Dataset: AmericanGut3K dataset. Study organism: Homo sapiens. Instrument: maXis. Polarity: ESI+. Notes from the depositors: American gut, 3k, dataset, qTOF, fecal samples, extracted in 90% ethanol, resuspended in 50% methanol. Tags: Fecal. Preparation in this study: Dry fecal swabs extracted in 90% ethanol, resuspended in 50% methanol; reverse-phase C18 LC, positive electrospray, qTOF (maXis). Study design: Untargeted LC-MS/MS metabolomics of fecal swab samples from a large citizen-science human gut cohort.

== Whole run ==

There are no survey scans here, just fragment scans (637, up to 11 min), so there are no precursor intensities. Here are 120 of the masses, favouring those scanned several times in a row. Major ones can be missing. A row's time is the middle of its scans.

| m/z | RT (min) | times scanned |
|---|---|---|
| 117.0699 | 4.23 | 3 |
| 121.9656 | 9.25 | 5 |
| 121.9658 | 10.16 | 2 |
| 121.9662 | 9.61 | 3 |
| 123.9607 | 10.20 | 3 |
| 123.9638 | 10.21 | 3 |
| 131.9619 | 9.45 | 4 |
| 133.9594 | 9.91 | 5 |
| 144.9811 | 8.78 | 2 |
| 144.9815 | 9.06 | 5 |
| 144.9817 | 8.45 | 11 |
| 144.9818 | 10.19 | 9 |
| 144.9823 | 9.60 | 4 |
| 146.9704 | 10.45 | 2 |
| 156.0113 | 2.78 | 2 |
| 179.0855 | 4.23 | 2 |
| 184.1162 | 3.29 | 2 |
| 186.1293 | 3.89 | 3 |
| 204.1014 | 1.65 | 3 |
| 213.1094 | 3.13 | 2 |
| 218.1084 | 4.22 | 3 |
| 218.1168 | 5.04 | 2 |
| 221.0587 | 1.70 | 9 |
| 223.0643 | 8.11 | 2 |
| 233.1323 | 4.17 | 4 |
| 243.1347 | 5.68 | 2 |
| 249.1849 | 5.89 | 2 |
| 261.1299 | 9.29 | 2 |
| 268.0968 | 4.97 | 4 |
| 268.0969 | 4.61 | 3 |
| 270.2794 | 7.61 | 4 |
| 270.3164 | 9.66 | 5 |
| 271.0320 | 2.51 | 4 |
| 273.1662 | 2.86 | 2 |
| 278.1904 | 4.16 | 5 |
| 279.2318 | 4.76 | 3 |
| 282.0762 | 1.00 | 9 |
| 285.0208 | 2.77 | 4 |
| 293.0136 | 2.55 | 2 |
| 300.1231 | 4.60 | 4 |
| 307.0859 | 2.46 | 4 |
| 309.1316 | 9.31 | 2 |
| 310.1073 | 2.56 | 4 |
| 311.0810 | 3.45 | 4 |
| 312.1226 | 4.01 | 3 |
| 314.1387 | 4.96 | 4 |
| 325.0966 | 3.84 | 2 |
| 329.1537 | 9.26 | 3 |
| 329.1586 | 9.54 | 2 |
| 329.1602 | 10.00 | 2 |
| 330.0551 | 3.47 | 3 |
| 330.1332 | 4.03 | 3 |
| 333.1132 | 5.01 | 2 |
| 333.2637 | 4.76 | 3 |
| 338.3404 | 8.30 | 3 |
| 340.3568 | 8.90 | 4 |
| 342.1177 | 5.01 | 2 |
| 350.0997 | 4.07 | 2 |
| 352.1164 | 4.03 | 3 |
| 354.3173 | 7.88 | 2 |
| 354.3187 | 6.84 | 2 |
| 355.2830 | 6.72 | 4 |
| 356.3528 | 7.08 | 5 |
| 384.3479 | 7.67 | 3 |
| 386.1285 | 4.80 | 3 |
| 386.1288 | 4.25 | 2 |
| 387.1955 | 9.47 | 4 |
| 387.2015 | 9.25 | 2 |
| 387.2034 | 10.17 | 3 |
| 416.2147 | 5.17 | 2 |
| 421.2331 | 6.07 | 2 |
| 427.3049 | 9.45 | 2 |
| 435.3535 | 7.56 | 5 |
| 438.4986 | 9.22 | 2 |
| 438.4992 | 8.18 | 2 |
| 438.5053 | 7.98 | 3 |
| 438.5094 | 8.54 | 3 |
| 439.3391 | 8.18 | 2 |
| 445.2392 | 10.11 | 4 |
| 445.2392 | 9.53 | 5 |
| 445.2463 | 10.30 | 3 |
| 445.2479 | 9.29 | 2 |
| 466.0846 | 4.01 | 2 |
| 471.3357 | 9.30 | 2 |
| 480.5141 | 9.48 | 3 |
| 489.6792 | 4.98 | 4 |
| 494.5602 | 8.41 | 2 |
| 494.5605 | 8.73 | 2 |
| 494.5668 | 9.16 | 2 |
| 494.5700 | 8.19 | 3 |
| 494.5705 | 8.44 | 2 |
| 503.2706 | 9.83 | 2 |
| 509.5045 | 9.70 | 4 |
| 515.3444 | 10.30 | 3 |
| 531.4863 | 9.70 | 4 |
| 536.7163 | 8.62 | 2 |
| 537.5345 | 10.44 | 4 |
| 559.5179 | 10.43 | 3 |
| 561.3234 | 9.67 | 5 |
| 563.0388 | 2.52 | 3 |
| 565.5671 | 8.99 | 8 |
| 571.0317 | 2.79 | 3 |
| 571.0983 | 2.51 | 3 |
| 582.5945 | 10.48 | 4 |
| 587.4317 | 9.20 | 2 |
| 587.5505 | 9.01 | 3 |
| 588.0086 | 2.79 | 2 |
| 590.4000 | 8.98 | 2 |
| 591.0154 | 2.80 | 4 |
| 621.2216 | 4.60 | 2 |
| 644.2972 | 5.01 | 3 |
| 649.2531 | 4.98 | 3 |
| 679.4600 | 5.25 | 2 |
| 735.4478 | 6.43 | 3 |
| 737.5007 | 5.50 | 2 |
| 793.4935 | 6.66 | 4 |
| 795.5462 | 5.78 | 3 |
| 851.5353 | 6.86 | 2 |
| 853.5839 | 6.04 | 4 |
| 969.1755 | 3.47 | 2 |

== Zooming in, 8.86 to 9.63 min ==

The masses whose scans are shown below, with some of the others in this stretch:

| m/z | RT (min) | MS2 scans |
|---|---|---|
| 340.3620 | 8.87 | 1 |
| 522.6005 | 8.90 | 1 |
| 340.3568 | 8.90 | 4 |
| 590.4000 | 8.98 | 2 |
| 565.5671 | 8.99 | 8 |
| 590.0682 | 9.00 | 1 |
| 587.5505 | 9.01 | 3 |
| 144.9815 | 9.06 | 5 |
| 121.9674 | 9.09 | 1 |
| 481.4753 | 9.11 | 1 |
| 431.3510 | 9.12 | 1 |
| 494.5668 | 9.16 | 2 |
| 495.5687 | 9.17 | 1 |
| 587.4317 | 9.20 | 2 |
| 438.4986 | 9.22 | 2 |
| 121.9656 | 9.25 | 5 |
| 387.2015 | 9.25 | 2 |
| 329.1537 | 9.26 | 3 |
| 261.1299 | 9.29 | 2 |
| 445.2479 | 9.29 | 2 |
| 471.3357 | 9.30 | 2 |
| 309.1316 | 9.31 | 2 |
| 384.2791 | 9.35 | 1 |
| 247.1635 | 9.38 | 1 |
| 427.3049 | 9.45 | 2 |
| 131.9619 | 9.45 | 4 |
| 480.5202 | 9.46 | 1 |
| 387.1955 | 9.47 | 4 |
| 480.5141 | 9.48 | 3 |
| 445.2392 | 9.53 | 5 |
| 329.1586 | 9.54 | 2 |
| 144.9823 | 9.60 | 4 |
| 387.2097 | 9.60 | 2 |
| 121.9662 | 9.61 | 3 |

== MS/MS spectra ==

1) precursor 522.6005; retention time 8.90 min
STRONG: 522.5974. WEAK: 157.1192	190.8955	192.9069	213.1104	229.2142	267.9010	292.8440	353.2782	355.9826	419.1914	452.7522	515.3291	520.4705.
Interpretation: Tentative composition C36H76N+. This scan alone may not settle the call.

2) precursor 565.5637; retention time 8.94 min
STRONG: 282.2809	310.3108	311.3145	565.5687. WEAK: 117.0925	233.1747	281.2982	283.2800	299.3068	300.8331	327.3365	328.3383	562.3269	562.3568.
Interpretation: Composition C36H73N2O2+; not identified further. This scan alone may not settle the call.

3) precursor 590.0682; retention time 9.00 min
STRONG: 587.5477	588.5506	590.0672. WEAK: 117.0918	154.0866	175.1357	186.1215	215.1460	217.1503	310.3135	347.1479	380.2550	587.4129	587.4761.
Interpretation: Reads as inorganic or metal-containing ion. Confidence 0.80.

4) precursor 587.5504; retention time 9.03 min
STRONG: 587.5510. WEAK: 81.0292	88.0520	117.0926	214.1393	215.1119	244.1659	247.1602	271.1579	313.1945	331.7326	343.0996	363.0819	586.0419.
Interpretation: Tentative composition C36H72N2NaO2+. This ion alone may not settle the call.

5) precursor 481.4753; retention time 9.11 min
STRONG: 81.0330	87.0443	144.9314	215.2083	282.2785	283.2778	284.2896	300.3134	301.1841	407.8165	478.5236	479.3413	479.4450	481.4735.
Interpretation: Tentative composition C30H61N2O2+. This scan alone may not settle the call.

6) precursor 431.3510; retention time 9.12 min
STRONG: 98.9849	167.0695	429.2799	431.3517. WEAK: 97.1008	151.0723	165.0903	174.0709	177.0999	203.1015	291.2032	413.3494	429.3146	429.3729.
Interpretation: Tentative composition C28H47O3+. This scan alone may not settle the call.

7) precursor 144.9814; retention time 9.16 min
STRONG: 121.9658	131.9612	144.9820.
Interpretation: Reads as inorganic or metal-containing ion. Confidence 0.80.

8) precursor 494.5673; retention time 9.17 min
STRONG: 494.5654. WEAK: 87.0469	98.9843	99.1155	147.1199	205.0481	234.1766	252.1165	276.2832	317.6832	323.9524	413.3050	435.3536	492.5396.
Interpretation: Tentative composition C34H72N+. This scan alone may not settle the call.

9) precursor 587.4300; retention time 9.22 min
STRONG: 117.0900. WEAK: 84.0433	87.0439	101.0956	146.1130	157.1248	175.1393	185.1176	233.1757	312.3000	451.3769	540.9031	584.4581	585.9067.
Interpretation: Tentative composition C36H59O6+. This scan alone may not settle the call. Confidence 0.76.
Annotated peaks: 87.0439 C4H7O2+ | 101.0956 C6H13O+ | 117.0900 C6H13O2+ | 185.1176 C10H17O3+ | 233.1757 C12H25O4+ | 451.3769 C28H51O4+

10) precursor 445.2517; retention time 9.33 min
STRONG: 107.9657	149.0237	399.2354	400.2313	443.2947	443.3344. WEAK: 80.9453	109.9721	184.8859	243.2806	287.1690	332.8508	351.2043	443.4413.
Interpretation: Losses from the precursor: CH3NO to 400.2313. No formula scored well. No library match.

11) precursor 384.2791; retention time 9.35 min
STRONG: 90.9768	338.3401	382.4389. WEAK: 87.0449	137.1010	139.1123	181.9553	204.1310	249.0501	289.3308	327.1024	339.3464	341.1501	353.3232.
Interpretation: By mass alone: 139.1123 C9H15O+, 87.0449 C4H7O2+. No formula scored well. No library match.

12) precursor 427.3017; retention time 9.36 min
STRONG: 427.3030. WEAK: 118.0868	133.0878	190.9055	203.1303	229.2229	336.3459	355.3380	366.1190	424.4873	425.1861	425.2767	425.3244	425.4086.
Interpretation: Tentative composition C22H44NaO6+. This scan alone may not settle the call.

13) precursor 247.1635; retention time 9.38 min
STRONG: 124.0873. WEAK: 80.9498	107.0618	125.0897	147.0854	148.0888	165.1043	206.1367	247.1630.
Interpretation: Tentative composition C11H23N2O4+. This scan alone may not settle the call. Confidence 0.64.
Annotated peaks: 148.0888 C10H12O+• | 247.1630 precursor

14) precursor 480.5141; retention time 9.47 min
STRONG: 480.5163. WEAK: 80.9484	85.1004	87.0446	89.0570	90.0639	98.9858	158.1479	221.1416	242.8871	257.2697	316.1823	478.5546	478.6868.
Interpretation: Tentative composition C32H66NO+. This scan alone may not settle the call.

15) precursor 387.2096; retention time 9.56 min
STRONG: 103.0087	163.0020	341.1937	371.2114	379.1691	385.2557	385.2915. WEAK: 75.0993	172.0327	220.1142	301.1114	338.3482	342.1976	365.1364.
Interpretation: Tentative composition C22H31N2O2S+. This scan alone may not settle the call.

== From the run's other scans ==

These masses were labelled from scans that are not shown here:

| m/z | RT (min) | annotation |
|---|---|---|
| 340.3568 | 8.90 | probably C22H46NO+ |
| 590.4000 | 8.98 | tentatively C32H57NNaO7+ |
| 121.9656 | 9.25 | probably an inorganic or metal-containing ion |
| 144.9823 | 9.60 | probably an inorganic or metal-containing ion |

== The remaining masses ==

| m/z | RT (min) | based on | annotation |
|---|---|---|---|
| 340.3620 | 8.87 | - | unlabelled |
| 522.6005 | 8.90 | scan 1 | tentatively C36H76N+ |
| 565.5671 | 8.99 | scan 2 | probably C36H73N2O2+ |
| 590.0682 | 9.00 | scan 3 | probably an inorganic or metal-containing ion |
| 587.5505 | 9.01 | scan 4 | tentatively C36H72N2NaO2+ |
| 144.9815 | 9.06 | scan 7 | probably an inorganic or metal-containing ion |
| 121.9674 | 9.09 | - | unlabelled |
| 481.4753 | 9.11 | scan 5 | tentatively C30H61N2O2+ |
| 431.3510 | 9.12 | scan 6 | tentatively C28H47O3+ |
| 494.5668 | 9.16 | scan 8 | tentatively C34H72N+ |
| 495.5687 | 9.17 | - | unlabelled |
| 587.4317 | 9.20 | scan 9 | tentatively C36H59O6+ |
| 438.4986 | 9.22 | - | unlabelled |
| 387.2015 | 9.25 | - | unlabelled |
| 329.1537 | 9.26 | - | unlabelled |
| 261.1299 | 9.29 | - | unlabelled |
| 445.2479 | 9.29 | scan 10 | unlabelled |
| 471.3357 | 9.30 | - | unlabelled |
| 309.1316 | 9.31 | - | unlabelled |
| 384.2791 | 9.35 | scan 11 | unlabelled |
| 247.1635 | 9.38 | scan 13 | tentatively C11H23N2O4+ |
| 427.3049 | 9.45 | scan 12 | tentatively C22H44NaO6+ |
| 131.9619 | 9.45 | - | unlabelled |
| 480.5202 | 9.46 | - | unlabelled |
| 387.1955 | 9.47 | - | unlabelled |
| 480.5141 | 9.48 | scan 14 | tentatively C32H66NO+ |
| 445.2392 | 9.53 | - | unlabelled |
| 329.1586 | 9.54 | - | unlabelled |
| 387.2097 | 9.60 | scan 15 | tentatively C22H31N2O2S+ |
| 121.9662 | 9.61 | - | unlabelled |